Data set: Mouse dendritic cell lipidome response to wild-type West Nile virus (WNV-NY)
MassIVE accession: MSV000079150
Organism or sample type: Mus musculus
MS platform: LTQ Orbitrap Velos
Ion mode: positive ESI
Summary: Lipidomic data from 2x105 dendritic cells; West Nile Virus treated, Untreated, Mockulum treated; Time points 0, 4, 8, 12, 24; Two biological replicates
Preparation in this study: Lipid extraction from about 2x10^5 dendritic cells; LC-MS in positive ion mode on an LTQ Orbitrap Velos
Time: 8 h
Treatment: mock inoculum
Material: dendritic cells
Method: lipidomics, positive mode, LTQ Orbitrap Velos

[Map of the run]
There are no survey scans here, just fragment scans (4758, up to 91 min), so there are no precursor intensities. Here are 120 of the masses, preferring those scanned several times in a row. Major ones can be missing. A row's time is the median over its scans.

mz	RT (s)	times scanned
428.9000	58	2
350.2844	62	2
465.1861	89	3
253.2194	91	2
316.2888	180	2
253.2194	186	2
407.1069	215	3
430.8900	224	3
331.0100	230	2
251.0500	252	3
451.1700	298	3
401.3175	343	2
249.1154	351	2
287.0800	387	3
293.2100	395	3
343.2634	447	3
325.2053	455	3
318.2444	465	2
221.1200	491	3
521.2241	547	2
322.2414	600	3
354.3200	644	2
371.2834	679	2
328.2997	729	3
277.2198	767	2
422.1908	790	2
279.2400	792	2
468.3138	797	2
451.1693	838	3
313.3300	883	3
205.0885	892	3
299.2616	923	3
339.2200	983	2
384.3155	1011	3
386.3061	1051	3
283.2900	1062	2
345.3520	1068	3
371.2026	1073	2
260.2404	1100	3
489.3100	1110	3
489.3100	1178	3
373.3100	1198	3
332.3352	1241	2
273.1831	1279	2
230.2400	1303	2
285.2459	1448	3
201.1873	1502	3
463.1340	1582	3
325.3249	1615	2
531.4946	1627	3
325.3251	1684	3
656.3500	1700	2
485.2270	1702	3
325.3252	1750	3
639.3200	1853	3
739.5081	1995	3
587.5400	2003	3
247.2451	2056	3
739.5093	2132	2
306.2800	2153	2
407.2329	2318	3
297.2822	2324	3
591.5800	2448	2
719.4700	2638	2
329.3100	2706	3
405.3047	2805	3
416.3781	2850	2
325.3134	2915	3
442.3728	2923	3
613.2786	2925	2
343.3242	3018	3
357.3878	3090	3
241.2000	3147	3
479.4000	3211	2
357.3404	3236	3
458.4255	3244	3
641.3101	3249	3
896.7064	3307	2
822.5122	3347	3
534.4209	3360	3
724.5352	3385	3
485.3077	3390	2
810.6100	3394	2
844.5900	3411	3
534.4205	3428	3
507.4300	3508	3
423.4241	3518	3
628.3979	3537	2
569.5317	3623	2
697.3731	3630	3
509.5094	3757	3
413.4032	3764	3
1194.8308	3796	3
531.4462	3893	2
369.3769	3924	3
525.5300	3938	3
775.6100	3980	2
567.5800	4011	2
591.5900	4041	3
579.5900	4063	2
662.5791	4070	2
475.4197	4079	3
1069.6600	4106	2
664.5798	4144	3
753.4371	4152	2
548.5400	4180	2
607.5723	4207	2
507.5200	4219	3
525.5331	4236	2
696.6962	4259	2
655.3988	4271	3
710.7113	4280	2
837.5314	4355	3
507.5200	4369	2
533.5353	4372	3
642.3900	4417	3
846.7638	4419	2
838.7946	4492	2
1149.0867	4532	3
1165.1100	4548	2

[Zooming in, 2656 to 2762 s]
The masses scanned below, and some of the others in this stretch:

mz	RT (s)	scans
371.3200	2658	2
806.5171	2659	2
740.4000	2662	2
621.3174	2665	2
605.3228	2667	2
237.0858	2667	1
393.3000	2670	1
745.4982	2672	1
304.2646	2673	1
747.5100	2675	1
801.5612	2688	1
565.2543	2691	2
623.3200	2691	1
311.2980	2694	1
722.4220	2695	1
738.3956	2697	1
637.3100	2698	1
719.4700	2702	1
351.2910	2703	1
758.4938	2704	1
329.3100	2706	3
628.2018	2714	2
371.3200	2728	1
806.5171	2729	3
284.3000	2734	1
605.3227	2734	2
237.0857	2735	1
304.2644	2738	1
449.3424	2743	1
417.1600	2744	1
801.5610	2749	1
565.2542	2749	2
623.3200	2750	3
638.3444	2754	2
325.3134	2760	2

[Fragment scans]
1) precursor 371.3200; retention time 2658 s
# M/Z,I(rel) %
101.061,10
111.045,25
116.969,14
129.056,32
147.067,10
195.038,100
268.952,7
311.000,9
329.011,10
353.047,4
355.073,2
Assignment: Composition C22H43O4+; not identified further. Much of the strong signal is not assigned to this ion.

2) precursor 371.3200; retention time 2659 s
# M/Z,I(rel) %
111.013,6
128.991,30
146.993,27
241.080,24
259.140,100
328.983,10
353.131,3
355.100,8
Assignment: Composition C22H43O4+; not identified further. A better scan would help confirm this. Much of the strong signal is not assigned to this ion.

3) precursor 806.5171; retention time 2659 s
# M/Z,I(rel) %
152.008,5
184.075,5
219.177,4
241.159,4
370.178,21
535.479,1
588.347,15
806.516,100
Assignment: [M+Na]+ of C48H69N3O6; a weak lead is CC(C)Cc1cc(Cn2c(=O)n(Cc3cc(CC(C)C)c(O)c(C(C)(C)C)c3)c(=O)n(Cc3cc(CC(C)C)c(O)c(C(C)(C)C)c3)c2=O)cc(C(C)(C)C)c1O or something close to it. Likely class: Benzene and substituted derivatives.
Assigned peaks:
152.008 C3H3N3NaO3+
219.177 C15H23O+
806.516 C48H69N3NaO6+ precursor

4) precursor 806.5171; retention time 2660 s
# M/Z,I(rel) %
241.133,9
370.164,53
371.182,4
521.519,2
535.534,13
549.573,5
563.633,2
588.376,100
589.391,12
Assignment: Likely formula C48H69N3O6 ([M+Na]+, ion C48H69N3NaO6+). Likely class: Benzene and substituted derivatives. A better scan would help confirm this.
Assigned peaks:
241.133 C13H18N2NaO+

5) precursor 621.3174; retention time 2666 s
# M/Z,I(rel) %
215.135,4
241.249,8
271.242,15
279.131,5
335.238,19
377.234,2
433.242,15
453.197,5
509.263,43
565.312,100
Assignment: Composition C33H51O7P2+; not identified further. A better scan would help confirm this.

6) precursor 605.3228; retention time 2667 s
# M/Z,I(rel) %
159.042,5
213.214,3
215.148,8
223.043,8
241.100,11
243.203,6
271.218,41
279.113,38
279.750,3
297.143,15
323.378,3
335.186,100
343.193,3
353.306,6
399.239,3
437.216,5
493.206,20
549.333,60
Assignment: Composition C33H51O6P2+; not identified further. A better scan would help confirm this.

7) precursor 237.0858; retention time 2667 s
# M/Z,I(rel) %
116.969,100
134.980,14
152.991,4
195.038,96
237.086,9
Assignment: Reads as calcium adduct ion (CaC8H21O3S+).

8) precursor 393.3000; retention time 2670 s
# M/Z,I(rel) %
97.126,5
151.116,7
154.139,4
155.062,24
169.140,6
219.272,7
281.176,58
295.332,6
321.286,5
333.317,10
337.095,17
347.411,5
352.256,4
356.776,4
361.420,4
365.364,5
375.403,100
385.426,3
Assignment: Tentative composition C22H42NaO4+. Another ion of the same compound would help confirm this.

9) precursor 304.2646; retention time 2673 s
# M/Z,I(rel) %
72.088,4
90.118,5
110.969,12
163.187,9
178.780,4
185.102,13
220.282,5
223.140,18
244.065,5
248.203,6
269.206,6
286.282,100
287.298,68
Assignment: Composition C18H35NNaO+; not identified further. Another ion of the same compound would help confirm this. Much of the strong signal is not assigned to this ion.

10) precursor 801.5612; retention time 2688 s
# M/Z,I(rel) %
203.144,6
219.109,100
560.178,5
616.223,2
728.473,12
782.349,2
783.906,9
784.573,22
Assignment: Tentative composition C48H73N4O6+. Another ion of the same compound would help confirm this.
Assigned peaks:
203.144 C14H19O+
219.109 C7H15N4O4+
728.473 C44H62N3O6+ (loss of C4H11N)

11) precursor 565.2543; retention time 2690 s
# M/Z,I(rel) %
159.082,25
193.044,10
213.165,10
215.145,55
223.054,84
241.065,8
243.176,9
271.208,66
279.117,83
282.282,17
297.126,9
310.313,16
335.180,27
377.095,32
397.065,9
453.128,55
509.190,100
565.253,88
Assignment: Tentative composition C29H43O7P2+.
Assigned peaks:
159.082 C11H11O+
213.165 C16H21+
215.145 C15H19O+
241.065 C11H14O4P+
243.176 C17H23O+
271.208 C19H27O+
297.126 C15H22O4P+
377.095 C15H23O7P2+
397.065 C17H19O7P2+
453.128 C21H27O7P2+
509.190 C25H35O7P2+ (loss of C4H8)
565.253 C29H43O7P2+ precursor

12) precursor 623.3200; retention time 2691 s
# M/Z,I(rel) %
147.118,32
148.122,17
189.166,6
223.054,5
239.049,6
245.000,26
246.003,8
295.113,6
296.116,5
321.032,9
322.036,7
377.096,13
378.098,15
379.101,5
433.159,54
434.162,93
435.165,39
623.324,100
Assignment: Tentative composition C33H51O7P2+. The selected precursor is its M+2 isotope peak.

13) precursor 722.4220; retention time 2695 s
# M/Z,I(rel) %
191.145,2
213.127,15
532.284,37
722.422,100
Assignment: Likely formula C42H57N3O6 ([M+Na]+, ion C42H57N3NaO6+). Likely class: Benzene and substituted derivatives.
Assigned peaks:
191.145 C13H19O+
722.422 C42H57N3NaO6+ precursor

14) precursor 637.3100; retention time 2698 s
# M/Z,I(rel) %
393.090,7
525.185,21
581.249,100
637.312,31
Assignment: Precursor loses C4H8 to 581.249. Candidate ion formulas, none certain: C29H49O15+ 0.37. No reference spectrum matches.

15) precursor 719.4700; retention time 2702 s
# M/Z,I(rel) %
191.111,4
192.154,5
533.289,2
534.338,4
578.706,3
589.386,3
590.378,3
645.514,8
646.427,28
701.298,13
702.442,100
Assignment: Precursor loses NH3 to 702.442. Candidate ion formulas, none certain: C36H67N2O12+ 0.27. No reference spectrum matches.

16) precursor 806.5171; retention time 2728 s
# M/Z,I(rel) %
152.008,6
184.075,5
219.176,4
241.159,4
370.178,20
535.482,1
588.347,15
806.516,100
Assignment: [M+Na]+ of C48H69N3O6; a weak lead is CC(C)Cc1cc(Cn2c(=O)n(Cc3cc(CC(C)C)c(O)c(C(C)(C)C)c3)c(=O)n(Cc3cc(CC(C)C)c(O)c(C(C)(C)C)c3)c2=O)cc(C(C)(C)C)c1O or something close to it. Likely class: Benzene and substituted derivatives.
Assigned peaks:
152.008 C3H3N3NaO3+
806.516 C48H69N3NaO6+ precursor

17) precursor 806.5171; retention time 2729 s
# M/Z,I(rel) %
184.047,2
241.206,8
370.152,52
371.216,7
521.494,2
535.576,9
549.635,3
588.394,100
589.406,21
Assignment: Likely formula C48H69N3O6 ([M+Na]+, ion C48H69N3NaO6+). Likely class: Benzene and substituted derivatives. A better scan would help confirm this.

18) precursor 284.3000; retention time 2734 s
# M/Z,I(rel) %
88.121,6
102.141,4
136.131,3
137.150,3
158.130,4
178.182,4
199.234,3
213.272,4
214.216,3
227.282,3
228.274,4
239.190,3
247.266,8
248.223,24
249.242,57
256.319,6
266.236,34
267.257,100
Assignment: Tentative composition C18H38NO+. A better scan would help confirm this. Much of the strong signal is not assigned to this ion.

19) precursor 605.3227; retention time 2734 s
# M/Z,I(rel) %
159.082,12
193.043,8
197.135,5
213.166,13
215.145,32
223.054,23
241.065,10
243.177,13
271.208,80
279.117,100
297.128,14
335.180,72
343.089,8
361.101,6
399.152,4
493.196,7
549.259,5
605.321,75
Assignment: Bis (2,4-di-tert-butylphenyl) pentaerythritol diphosphite, CC(C)(C)c1ccc(OP2OCC3(CO2)COP(Oc2ccc(C(C)(C)C)cc2C(C)(C)C)OC3)c(C(C)(C)C)c1 or a close isomer (C33H50O6P2, [M+H]+). Likely class: Benzene and substituted derivatives.
Assigned peaks:
159.082 C11H11O+
197.135 C15H17+
213.166 C16H21+
215.145 C15H19O+
243.177 C17H23O+
271.208 C19H27O+
343.089 C15H21O5P2+
361.101 C15H23O6P2+
399.152 C19H29O5P2+
493.196 C25H35O6P2+
549.259 C29H43O6P2+ (loss of C4H8)
605.321 C33H51O6P2+ precursor
Ranked candidates for C33H50O6P2 [M+H]+:
Bis (2,4-di-tert-butylphenyl) pentaerythritol diphosphite, CC(C)(C)c1ccc(OP2OCC3(CO2)COP(Oc2ccc(C(C)(C)C)cc2C(C)(C)C)OC3)c(C(C)(C)C)c1: 41%
other: 59%

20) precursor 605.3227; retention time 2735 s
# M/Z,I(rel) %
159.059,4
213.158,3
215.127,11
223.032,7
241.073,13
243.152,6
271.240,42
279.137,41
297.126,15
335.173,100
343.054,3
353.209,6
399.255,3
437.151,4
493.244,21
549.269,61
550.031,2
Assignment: Composition C33H51O6P2+; not identified further. A better scan would help confirm this.

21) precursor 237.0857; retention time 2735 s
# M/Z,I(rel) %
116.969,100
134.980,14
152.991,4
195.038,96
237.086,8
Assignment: Reads as calcium adduct ion (CaC8H21O3S+).

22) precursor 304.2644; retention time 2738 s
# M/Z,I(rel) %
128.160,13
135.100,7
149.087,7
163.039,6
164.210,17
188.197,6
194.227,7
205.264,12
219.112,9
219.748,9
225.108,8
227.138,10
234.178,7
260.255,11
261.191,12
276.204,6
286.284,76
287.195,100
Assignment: Composition C18H35NNaO+; not identified further. Another ion of the same compound would help confirm this. Much of the strong signal is not assigned to this ion.

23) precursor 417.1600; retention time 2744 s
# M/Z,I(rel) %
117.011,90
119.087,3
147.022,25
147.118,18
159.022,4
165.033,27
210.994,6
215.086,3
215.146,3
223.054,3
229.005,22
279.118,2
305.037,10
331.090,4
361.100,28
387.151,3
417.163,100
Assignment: [M+H]+ of C19H30O6P2; a weak lead is CC(C)(C)c1ccc(OP2OCC3(COP(O)OC3)CO2)c(C(C)(C)C)c1 or something close to it.
Assigned peaks:
147.022 C5H8O3P+
147.118 C11H15+
159.022 C6H8O3P+
210.994 C5H9O5P2+
229.005 C5H11O6P2+
305.037 C11H15O6P2+
331.090 C14H21O5P2+ (loss of C5H10O)
361.100 C15H23O6P2+ (loss of C4H8)
417.163 C19H31O6P2+ precursor
Ranked candidates for C19H30O6P2 [M+H]+:
CC(C)(C)c1ccc(OP2OCC3(COP(O)OC3)CO2)c(C(C)(C)C)c1: 35%
CC(C)(C)c1cccc(C(C)(C)C)c1OP1OCC2(COP(O)OC2)CO1 (in silico): 3%
other: 62%

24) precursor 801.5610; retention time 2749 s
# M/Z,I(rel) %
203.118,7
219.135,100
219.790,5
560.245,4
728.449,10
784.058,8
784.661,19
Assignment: Tentative composition C48H73N4O6+. Another ion of the same compound would help confirm this.
Assigned peaks:
219.135 C9H19N2O4+

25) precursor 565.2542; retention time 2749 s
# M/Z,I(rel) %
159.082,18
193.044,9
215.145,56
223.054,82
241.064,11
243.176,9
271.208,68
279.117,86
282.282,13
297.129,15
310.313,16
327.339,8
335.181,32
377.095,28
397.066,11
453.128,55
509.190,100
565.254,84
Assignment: Tentative composition C29H43O7P2+.
Assigned peaks:
159.082 C11H11O+
215.145 C15H19O+
241.064 C11H14O4P+
243.176 C17H23O+
271.208 C19H27O+
377.095 C15H23O7P2+
397.066 C17H19O7P2+
453.128 C21H27O7P2+
509.190 C25H35O7P2+ (loss of C4H8)
565.254 C29H43O7P2+ precursor

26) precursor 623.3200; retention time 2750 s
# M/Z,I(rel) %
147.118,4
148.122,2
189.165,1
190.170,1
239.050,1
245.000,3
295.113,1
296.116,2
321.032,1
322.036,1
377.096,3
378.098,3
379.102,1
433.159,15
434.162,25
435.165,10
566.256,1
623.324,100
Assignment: Tentative composition C33H51O7P2+. The selected precursor is its M+2 isotope peak.

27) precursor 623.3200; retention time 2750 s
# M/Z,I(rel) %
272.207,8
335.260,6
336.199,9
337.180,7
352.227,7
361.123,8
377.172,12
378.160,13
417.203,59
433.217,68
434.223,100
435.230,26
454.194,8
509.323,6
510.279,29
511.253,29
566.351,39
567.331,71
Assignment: Tentative composition C33H51O7P2+. The selected precursor is its M+2 isotope peak.

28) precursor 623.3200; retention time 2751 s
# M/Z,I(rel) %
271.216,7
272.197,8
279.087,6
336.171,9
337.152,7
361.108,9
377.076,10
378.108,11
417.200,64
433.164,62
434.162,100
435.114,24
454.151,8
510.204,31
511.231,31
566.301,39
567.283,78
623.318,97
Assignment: Tentative composition C33H51O7P2+. The selected precursor is its M+2 isotope peak.

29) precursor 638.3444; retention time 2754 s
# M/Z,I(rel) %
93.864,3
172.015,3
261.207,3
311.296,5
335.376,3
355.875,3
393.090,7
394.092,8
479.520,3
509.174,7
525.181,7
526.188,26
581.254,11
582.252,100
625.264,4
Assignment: Tentative composition C33H54NO7P2+. Another ion of the same compound would help confirm this. Much of the strong signal is not assigned to this ion.

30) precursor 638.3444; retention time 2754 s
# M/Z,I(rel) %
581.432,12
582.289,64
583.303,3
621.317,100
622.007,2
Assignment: Precursor loses NH3 to 621.317. Candidate ion formulas, none certain: C29H52NO14+ 0.39. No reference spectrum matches.

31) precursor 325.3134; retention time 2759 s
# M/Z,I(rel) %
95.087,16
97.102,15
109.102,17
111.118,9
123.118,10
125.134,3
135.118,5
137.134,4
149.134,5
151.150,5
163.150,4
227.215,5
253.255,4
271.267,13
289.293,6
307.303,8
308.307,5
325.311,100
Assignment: Composition C21H41O2+; not identified further.
Assigned peaks:
95.087 C7H11+
97.102 C7H13+
109.102 C8H13+
111.118 C8H15+
123.118 C9H15+
125.134 C9H17+
135.118 C10H15+
137.134 C10H17+
149.134 C11H17+
151.150 C11H19+
163.150 C12H19+
253.255 C17H33O+ (loss of C4H8O)
271.267 C17H35O2+ (loss of C4H6)
289.293 C21H37+ (loss of 2 H2O)
307.303 C21H39O+ (loss of H2O)
325.311 C21H41O2+ precursor

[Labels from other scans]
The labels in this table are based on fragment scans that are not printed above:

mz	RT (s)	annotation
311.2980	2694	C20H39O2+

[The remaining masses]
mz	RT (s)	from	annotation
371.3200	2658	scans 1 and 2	probably C22H43O4+ (the spectrum may be mixed)
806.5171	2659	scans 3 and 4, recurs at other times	tentatively CC(C)Cc1cc(Cn2c(=O)n(Cc3cc(CC(C)C)c(O)c(C(C)(C)C)c3)c(=O)n(Cc3cc(CC(C)C)c(O)c(C(C)(C)C)c3)c2=O)cc(C(C)(C)C)c1O or an isomer, C48H69N3O6 [M+Na]+, usually a lab contaminant (perhaps background, or a peak's tail)
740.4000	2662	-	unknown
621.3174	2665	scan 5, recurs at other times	probably C33H51O7P2+ (perhaps background, or a peak's tail)
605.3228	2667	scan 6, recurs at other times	probably C33H51O6P2+ (perhaps background, or a peak's tail)
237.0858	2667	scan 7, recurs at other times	probably a calcium adduct ion (perhaps background, or a peak's tail)
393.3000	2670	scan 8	tentatively C22H42NaO4+
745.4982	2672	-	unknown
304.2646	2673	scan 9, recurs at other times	probably C18H35NNaO+ (the spectrum may be mixed) (perhaps background, or a peak's tail)
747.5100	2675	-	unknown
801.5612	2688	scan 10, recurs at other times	tentatively C48H73N4O6+ (perhaps background, or a peak's tail)
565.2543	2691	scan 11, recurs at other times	tentatively C29H43O7P2+ (perhaps background, or a peak's tail)
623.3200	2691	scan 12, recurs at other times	perhaps an isotope peak of C33H51O7P2+ (perhaps background, or a peak's tail)
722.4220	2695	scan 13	probably C42H57N3O6 [M+Na]+
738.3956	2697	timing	probably [M+K]+ of the molecule that gives 722.4220 (C42H57N3O6)
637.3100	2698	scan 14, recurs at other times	unknown (perhaps background, or a peak's tail)
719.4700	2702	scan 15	unknown
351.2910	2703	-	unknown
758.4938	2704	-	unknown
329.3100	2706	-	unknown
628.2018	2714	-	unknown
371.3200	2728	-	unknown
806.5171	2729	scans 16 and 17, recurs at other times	tentatively CC(C)Cc1cc(Cn2c(=O)n(Cc3cc(CC(C)C)c(O)c(C(C)(C)C)c3)c(=O)n(Cc3cc(CC(C)C)c(O)c(C(C)(C)C)c3)c2=O)cc(C(C)(C)C)c1O or an isomer, C48H69N3O6 [M+Na]+, usually a lab contaminant (perhaps background, or a peak's tail)
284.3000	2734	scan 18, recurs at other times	tentatively C18H38NO+ (the spectrum may be mixed) (perhaps background, or a peak's tail)
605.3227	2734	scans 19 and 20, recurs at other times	Bis (2,4-di-tert-butylphenyl) pentaerythritol diphosphite or an isomer, C33H50O6P2 [M+H]+, usually a lab contaminant (perhaps background, or a peak's tail)
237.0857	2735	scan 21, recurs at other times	probably a calcium adduct ion (perhaps background, or a peak's tail)
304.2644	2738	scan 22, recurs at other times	probably C18H35NNaO+ (the spectrum may be mixed) (perhaps background, or a peak's tail)
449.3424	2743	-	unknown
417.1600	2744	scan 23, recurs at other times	tentatively CC(C)(C)c1ccc(OP2OCC3(COP(O)OC3)CO2)c(C(C)(C)C)c1 or an isomer, C19H30O6P2 [M+H]+, usually a lab contaminant (perhaps background, or a peak's tail)
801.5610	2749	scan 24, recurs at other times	tentatively C48H73N4O6+ (perhaps background, or a peak's tail)
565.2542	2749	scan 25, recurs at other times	tentatively C29H43O7P2+ (perhaps background, or a peak's tail)
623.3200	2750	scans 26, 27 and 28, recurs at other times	perhaps an isotope peak of C33H51O7P2+ (perhaps background, or a peak's tail)
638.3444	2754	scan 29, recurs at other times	tentatively C33H54NO7P2+ (the spectrum may be mixed) (perhaps background, or a peak's tail)
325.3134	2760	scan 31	C21H41O2+

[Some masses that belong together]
- At 2695 s, 2 masses probably come from one molecule, C42H57N3O6: 722.4220 [M+Na]+ and 738.3956 [M+K]+.